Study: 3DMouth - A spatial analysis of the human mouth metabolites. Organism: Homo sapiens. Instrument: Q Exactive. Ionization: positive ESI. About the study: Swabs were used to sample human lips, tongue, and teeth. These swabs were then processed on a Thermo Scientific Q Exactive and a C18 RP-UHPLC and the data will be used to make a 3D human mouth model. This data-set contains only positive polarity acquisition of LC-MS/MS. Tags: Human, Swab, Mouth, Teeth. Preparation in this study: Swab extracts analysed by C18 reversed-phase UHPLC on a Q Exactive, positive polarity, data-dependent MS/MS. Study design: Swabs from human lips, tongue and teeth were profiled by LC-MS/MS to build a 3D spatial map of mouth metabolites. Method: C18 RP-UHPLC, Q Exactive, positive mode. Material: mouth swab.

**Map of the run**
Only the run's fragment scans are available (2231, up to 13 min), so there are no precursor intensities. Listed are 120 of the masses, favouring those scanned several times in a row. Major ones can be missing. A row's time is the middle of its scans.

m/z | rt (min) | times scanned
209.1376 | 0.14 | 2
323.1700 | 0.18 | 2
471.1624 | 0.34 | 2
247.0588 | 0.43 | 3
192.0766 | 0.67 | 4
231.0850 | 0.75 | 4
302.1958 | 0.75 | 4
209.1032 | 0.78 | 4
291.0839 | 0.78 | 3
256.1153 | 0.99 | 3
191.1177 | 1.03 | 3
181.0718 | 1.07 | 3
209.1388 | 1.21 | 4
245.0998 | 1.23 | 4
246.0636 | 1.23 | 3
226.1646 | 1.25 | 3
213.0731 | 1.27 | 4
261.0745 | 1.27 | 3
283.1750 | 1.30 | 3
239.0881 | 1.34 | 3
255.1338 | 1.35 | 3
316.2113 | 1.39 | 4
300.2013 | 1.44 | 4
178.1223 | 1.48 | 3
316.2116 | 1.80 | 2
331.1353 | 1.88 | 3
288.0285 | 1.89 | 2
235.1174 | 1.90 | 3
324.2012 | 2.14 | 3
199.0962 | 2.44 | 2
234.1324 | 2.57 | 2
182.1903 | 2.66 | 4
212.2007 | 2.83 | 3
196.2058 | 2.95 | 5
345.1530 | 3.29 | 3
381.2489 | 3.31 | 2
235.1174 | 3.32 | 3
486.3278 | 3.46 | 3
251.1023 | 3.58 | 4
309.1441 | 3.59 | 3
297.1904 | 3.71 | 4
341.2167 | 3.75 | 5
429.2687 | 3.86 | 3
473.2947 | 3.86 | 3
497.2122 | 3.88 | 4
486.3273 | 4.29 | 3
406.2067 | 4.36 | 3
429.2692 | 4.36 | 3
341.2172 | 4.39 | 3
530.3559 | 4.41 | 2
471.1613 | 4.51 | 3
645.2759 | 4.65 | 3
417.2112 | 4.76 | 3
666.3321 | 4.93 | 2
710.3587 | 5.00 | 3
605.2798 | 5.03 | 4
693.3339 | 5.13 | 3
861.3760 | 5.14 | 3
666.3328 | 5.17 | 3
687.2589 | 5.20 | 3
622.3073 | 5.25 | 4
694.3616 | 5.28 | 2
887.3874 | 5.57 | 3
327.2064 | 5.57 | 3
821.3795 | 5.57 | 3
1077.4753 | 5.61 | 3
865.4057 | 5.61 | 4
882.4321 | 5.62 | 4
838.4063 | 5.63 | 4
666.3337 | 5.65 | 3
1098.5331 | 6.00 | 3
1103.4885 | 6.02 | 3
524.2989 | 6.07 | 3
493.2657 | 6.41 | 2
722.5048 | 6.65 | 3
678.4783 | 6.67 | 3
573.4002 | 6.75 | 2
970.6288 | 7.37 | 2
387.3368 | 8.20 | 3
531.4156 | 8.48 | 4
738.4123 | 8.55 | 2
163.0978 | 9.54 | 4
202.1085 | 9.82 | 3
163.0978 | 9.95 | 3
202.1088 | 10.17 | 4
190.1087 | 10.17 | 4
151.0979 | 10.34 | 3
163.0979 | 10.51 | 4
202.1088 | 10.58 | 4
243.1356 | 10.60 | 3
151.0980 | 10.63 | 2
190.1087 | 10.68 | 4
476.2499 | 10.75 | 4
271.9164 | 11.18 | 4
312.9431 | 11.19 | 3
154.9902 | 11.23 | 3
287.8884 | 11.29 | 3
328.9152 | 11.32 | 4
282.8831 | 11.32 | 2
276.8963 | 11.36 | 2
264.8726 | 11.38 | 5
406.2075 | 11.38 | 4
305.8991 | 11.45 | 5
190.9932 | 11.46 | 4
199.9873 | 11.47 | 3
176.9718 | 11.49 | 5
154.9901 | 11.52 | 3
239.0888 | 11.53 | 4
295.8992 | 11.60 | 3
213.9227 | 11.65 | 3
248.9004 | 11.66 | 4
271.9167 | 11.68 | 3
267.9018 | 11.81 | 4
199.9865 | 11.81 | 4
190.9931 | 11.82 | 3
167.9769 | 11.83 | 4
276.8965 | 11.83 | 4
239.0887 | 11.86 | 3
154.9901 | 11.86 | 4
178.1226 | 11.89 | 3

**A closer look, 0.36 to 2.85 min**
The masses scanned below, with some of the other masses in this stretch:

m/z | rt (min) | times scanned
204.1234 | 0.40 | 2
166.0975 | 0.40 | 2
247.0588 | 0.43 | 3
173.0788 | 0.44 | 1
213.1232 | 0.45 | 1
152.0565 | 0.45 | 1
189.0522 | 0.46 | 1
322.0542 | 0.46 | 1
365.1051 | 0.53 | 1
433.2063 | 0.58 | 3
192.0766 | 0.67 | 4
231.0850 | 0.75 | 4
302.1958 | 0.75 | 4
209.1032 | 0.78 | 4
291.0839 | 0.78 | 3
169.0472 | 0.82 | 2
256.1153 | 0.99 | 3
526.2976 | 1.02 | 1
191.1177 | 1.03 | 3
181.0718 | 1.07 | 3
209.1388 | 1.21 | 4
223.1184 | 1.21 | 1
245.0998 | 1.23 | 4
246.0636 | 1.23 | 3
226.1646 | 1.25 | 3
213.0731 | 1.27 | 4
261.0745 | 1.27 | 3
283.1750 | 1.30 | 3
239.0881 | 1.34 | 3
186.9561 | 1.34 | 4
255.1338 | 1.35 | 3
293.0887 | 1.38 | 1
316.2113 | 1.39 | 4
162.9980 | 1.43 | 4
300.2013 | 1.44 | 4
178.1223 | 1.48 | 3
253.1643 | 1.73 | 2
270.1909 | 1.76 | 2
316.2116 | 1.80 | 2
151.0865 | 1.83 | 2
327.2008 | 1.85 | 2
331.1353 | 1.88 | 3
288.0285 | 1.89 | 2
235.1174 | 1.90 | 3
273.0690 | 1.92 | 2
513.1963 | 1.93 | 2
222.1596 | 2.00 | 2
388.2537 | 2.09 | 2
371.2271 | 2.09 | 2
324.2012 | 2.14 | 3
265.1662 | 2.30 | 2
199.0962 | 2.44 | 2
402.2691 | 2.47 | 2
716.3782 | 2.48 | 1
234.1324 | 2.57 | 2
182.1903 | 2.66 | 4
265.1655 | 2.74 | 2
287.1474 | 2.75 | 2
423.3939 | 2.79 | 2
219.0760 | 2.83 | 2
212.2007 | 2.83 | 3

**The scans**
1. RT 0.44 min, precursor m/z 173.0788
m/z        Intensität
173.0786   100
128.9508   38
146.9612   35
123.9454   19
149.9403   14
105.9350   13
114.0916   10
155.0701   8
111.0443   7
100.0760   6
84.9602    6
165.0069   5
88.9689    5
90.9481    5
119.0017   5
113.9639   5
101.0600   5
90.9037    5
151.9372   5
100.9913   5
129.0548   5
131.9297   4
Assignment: Reads as inorganic or metal-containing ion. This scan alone may not settle the call.

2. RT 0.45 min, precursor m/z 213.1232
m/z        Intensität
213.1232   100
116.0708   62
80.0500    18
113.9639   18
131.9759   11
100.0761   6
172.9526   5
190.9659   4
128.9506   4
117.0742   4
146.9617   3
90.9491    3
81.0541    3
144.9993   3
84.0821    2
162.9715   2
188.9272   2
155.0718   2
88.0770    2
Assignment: Tentatively Pro-Pro, O=C(O)C1CCCN1C(=O)C1CCCN1 or a related isomer (C10H16N2O3, [M+H]+). Class: Carboxylic acids and derivatives.
Peaks:
- 80.0500: C5H6N+
- 100.0761: C5H10NO+
- 116.0708: C5H10NO2+ (C5H7NO lost)
- 213.1232: C10H17N2O3+ precursor

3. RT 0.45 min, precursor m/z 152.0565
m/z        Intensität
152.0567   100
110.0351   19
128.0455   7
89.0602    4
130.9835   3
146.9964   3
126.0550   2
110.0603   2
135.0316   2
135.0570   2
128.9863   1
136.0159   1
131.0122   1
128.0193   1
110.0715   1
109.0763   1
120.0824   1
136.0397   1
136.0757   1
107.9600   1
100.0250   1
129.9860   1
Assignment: The ion is C5H6N5O+.
Peaks:
- 110.0351: C4H4N3O+ (CH2N2 lost)
- 126.0550: C4H6N4O+•
- 135.0316: C5H3N4O+ (NH3 lost)
- 152.0567: C5H6N5O+ precursor

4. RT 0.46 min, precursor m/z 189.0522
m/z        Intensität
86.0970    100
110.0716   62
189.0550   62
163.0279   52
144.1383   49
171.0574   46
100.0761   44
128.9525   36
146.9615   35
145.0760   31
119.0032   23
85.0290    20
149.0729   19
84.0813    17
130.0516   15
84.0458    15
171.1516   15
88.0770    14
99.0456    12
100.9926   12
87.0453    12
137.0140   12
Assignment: Low-mass fragments fit 87.0453 C4H7O2+, 85.0290 C4H5O2+, 84.0458 C4H6NO+.

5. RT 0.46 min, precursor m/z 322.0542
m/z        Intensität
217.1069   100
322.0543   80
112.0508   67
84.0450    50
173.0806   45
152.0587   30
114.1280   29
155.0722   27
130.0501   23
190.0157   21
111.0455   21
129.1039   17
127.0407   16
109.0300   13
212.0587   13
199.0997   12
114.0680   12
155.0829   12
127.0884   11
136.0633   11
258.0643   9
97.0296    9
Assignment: Tentative composition C10H13KN5O5+.
Peaks:
- 84.0450: C4H6NO+
- 97.0296: C5H5O2+
- 111.0455: C6H7O2+
- 112.0508: C4H6N3O+
- 190.0157: C7H7KN2O2+•
- 212.0587: C10H6N5O+
- 322.0543: C10H13KN5O5+ precursor

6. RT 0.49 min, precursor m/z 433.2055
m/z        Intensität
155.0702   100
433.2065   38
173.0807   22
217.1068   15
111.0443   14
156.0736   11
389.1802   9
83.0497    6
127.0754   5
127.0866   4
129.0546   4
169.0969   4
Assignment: [M+H]+ of C20H32O10; best candidate, uncertain: 1,4,7,14,17,20-hexaoxacyclohexacosane-8,13,21,26-tetrone, O=C1CCCCC(=O)OCCOCCOC(=O)CCCCC(=O)OCCOCCO1. Class: Carboxylic acids and derivatives.
Peaks:
- 83.0497: C5H7O+
- 111.0443: C6H7O2+
- 127.0754: C7H11O2+
- 129.0546: C6H9O3+
- 217.1068: C10H17O5+
- 389.1802: C18H29O9+ (C2H4O lost)
- 433.2065: C20H33O10+ precursor
Chance of each structure for C20H32O10 [M+H]+:
- 1,4,7,14,17,20-hexaoxacyclohexacosane-8,13,21,26-tetrone, O=C1CCCCC(=O)OCCOCCOC(=O)CCCCC(=O)OCCOCCO1 (0.67)
- something else (0.33)

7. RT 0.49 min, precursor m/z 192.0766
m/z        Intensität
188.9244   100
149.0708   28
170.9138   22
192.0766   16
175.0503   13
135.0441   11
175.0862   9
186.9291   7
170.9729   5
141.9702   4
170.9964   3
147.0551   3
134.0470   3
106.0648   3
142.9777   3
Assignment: Tentative composition C9H10N3O2+. Some main peaks are unassigned, so the spectrum may be mixed.

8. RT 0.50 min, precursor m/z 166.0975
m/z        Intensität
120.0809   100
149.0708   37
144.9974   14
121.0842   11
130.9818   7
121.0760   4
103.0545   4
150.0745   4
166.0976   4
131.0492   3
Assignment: Ion C8H12N3O+, likely [M+H]+ of C8H11N3O; structure open.

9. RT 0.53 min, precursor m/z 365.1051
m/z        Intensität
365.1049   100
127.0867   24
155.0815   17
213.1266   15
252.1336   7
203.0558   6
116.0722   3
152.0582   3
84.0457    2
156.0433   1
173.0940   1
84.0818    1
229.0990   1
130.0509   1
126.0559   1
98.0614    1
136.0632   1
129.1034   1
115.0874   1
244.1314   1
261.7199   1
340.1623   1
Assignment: Tentative composition C12H22NaO11+. This scan alone may not settle the call.

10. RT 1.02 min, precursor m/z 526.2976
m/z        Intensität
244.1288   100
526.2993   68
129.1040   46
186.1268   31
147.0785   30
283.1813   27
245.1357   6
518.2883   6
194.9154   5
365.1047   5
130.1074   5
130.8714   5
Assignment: Ion C23H40N7O7+, likely [M+H]+ of C23H39N7O7; structure open.
Peaks:
- 147.0785: C8H9N3+•
- 244.1288: C10H18N3O4+
- 245.1357: C8H17N6O3+
- 283.1813: C18H23N2O+
- 526.2993: C23H40N7O7+ precursor

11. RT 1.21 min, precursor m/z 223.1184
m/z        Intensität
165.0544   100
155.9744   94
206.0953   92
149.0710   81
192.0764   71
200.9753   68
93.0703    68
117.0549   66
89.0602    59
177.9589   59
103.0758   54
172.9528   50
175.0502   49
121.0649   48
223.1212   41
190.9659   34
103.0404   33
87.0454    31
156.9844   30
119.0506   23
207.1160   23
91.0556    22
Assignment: The ion is C9H19O6+. This scan alone may not settle the call. Some main peaks are unassigned, so the spectrum may be mixed.

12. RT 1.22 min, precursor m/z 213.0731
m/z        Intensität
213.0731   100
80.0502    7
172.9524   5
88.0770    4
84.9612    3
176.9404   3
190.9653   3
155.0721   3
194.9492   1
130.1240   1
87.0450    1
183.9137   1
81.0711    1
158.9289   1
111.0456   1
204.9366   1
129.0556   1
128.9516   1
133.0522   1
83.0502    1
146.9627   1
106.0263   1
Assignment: Tentative composition C8H14NaO5+. This scan alone may not settle the call.

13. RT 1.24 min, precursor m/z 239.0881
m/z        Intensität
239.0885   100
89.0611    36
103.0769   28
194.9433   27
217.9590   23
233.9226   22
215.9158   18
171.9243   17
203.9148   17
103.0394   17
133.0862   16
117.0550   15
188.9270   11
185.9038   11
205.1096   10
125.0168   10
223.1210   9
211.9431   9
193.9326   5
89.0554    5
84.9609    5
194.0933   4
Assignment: The ion is C10H16NaO5+. Another ion of the same compound would help confirm this.

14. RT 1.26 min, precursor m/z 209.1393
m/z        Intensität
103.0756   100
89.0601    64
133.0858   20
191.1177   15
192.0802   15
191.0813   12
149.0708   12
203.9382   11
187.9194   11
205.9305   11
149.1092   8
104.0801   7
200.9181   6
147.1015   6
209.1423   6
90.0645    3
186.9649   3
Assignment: Likely COCCOCCOCCOCCO (C9H20O5, [M+H]+).
Peaks:
- 89.0601: C4H9O2+
- 103.0756: C5H11O2+ from *CCOCCOC
- 147.1015: C7H15O3+ from *CCOCCOCCOC
Chance of each structure for C9H20O5 [M+H]+:
- COCCOCCOCCOCCO (0.74)
- something else (0.26)

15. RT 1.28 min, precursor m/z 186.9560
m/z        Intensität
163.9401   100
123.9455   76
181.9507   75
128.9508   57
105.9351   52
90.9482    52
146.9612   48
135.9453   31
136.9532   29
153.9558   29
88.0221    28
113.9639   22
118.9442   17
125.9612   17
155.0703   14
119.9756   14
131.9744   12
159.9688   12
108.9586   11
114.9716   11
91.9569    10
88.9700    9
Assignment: Reads as inorganic or metal-containing ion.

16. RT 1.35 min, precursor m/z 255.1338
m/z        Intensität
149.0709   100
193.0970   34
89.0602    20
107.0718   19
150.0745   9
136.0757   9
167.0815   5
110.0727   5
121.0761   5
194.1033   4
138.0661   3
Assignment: Tentatively Cc1ccc(NC(=O)OCCOCCO)cc1N or a related isomer (C12H18N2O4, [M+H]+). Class: Benzene and substituted derivatives.
Peaks:
- 89.0602: C4H9O2+
- 121.0761: C7H9N2+
- 136.0757: C8H10NO+
- 149.0709: C8H9N2O+
- 167.0815: C8H11N2O2+ (C4H8O2 lost)
- 193.0970: C10H13N2O2+ (C2H6O2 lost)
Chance of each structure for C12H18N2O4 [M+H]+:
- Cc1ccc(NC(=O)OCCOCCO)cc1N (0.39)
- Cc1ccc(N)cc1NC(=O)OCCOCCO (0.21)
- Cc1c(N)cccc1NC(=O)OCCOCCO (0.15)
- something else (0.25)

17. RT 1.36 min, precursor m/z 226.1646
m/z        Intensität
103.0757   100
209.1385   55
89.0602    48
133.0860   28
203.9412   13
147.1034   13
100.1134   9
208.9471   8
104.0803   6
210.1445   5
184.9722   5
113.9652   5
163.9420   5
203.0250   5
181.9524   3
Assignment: Comes out with scan 14, and together they fit one molecule, C9H20O5, as [M+H]+ there and [M+NH4]+ here. Likely COCCOCCOCCOCCO (C9H20O5, [M+NH4]+). Class: Organooxygen compounds.
Peaks:
- 89.0602: C4H9O2+
- 103.0757: C5H11O2+ from *CCOCCOC
- 209.1385: C9H21O5+ (NH3 lost)
Chance of each structure for C9H20O5 [M+NH4]+:
- COCCOCCOCCOCCO (0.81)
- something else (0.19)

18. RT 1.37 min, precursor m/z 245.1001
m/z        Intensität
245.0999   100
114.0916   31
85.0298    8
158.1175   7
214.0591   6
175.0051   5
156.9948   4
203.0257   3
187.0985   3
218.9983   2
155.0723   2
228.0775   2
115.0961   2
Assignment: Tentative composition C10H14N4NaO2+. This scan alone may not settle the call.
Peaks:
- 85.0298: C4H5O2+
- 114.0916: C6H12NO+
- 187.0985: C10H11N4+
- 214.0591: C9H9N3NaO2+ (CH5N lost)
- 245.0999: C10H14N4NaO2+ precursor

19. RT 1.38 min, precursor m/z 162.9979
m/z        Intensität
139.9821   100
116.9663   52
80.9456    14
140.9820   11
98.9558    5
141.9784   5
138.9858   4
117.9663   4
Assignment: Reads as inorganic or metal-containing ion.

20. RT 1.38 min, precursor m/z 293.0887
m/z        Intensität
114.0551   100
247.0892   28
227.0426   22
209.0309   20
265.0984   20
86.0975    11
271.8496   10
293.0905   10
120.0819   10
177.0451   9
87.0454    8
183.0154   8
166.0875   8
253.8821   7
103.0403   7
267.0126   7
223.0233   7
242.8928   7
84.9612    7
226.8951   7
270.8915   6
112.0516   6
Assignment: Appears at about the same time as scan 16, and the two masses fit one molecule, C12H18N2O4, as [M+H]+ there and [M+K]+ here. The ion is then C12H18KN2O4+.
Peaks:
- 86.0975: C5H12N+
- 87.0454: C4H7O2+
- 103.0403: C4H7O3+
- 112.0516: C4H11KN+
- 114.0551: C5H8NO2+
- 120.0819: C8H10N+
- 166.0875: C9H12NO2+
- 227.0426: C7H12KN2O4+ (C5H6 lost)
- 293.0905: C12H18KN2O4+ precursor

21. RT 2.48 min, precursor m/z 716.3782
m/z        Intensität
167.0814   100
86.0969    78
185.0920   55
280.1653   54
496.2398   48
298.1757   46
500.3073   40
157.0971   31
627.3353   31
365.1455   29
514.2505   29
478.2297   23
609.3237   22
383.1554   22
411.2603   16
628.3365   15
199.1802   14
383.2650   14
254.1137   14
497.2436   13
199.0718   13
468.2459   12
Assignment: Ion C31H54N7O12+, likely [M+H]+ of C31H53N7O12; structure open.
Peaks:
- 86.0969: C5H12N+
- 157.0971: C7H13N2O2+
- 167.0814: C8H11N2O2+
- 185.0920: C8H13N2O3+
- 199.1802: C11H23N2O+
- 280.1653: C14H22N3O3+
- 609.3237: C28H45N6O9+
- 627.3353: C28H47N6O10+ (C3H7NO2 lost)

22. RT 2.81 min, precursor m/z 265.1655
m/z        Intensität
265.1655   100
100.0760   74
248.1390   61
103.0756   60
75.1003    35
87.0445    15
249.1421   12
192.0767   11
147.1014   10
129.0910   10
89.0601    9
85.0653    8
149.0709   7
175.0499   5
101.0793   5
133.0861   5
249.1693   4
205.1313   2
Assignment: Tentative composition C13H21N4O2+. This scan alone may not settle the call.
Peaks:
- 85.0653: C5H9O+
- 87.0445: C4H7O2+
- 100.0760: C5H10NO+
- 103.0756: C5H11O2+
- 129.0910: C7H13O2+
- 149.0709: C8H9N2O+
- 192.0767: C9H10N3O2+ (C4H11N lost)
- 248.1390: C13H18N3O2+ (NH3 lost)
- 265.1655: C13H21N4O2+ precursor

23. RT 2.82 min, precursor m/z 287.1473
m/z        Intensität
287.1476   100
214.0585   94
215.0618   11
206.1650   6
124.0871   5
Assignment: Tentative composition C13H20N4NaO2+. Another ion of the same compound would help confirm this.
Peaks:
- 124.0871: C6H10N3+
- 206.1650: C12H20N3+ (CNNaO2 lost)
- 214.0585: C9H9N3NaO2+ (C4H11N lost)
- 287.1476: C13H20N4NaO2+ precursor

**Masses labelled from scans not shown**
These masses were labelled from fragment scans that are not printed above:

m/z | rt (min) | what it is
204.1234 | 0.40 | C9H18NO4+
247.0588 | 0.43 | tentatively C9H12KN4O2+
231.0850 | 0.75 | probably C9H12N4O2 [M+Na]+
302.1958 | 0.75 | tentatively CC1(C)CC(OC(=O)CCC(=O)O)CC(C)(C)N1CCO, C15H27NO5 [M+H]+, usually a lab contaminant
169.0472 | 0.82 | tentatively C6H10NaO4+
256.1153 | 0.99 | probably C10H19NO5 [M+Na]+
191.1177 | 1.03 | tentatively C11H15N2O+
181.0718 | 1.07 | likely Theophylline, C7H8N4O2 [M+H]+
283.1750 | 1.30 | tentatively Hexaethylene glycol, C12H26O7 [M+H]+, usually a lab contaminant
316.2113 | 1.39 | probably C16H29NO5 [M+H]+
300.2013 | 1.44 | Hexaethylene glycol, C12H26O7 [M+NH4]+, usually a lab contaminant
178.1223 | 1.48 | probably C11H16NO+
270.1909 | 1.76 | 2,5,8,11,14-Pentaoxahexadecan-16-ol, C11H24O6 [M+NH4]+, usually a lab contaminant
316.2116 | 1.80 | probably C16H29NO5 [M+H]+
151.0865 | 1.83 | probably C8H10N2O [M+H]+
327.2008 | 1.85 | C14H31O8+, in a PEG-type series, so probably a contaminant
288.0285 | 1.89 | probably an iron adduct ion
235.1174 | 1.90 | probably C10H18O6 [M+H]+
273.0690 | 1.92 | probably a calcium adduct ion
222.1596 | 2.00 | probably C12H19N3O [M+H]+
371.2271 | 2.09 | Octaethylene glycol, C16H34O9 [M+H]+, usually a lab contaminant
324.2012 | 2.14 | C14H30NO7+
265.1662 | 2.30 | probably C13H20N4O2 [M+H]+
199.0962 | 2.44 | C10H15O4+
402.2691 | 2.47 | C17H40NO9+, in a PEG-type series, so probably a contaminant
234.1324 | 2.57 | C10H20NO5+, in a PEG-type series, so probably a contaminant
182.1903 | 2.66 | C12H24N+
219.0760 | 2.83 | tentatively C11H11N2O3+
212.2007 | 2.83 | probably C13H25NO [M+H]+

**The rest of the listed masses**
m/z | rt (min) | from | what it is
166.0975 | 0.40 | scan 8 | probably C8H11N3O [M+H]+
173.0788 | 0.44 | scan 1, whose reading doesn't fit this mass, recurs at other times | no label (perhaps background, or a peak's tail)
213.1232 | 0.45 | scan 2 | tentatively Pro-Pro or an isomer, C10H16N2O3 [M+H]+
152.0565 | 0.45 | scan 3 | C5H6N5O+
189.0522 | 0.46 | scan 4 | no label
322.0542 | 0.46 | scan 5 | tentatively C10H13KN5O5+
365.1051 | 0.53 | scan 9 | tentatively C12H22NaO11+
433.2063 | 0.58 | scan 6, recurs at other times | tentatively 1,4,7,14,17,20-hexaoxacyclohexacosane-8,13,21,26-tetrone, C20H32O10 [M+H]+, usually a lab contaminant (perhaps background, or a peak's tail)
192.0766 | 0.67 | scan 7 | tentatively C9H10N3O2+ (the spectrum may be mixed)
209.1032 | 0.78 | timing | probably [M+H]+ of the molecule that gives 231.0850 (C9H12N4O2)
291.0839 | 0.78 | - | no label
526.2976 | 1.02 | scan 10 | probably C23H39N7O7 [M+H]+
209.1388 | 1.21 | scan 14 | likely COCCOCCOCCOCCO, C9H20O5 [M+H]+, usually a lab contaminant
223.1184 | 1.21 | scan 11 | probably C9H19O6+ (the spectrum may be mixed)
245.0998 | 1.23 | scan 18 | tentatively C10H14N4NaO2+
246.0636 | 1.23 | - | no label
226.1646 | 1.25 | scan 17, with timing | probably [M+NH4]+ of the molecule that gives 209.1388 (likely COCCOCCOCCOCCO), usually a lab contaminant
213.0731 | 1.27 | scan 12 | tentatively C8H14NaO5+
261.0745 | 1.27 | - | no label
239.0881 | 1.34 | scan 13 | probably C10H16NaO5+
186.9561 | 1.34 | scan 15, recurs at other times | probably an inorganic or metal-containing ion (perhaps background, or a peak's tail)
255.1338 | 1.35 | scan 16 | tentatively Cc1ccc(NC(=O)OCCOCCO)cc1N or an isomer, C12H18N2O4 [M+H]+
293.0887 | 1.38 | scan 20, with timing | probably [M+K]+ of the molecule that gives 255.1338 (tentatively Cc1ccc(NC(=O)OCCOCCO)cc1N or an isomer)
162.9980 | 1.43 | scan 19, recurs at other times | probably an inorganic or metal-containing ion (perhaps background, or a peak's tail)
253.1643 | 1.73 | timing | probably [M+H]+ of the molecule that gives 270.1909 (2,5,8,11,14-Pentaoxahexadecan-16-ol), usually a lab contaminant
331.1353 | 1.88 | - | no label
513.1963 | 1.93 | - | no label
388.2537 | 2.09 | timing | probably [M+NH4]+ of the molecule that gives 371.2271 (Octaethylene glycol), usually a lab contaminant
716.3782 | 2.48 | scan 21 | probably C31H53N7O12 [M+H]+
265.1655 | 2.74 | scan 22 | tentatively C13H21N4O2+
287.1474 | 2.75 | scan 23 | tentatively C13H20N4NaO2+
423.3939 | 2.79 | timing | probably [2M+H]+ of the molecule that gives 212.2007 (C13H25NO)

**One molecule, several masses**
- At 0.75 min, 2 masses probably come from one molecule, C9H12N4O2: 231.0850 [M+Na]+ and 209.1032 [M+H]+.
- At 1.21 min, 2 masses probably come from one molecule, likely COCCOCCOCCOCCO (C9H20O5), usually a lab contaminant: 209.1388 [M+H]+ and 226.1646 [M+NH4]+.
- At 1.35 min, 2 masses probably come from one molecule, tentatively Cc1ccc(NC(=O)OCCOCCO)cc1N or an isomer (C12H18N2O4): 255.1338 [M+H]+ and 293.0887 [M+K]+.
- At 1.76 min, 2 masses probably come from one molecule, 2,5,8,11,14-Pentaoxahexadecan-16-ol (C11H24O6), usually a lab contaminant: 270.1909 [M+NH4]+ and 253.1643 [M+H]+.
- At 2.09 min, 2 masses probably come from one molecule, Octaethylene glycol (C16H34O9), usually a lab contaminant: 371.2271 [M+H]+ and 388.2537 [M+NH4]+.
- At 2.83 min, 2 masses probably come from one molecule, C13H25NO: 212.2007 [M+H]+ and 423.3939 [2M+H]+.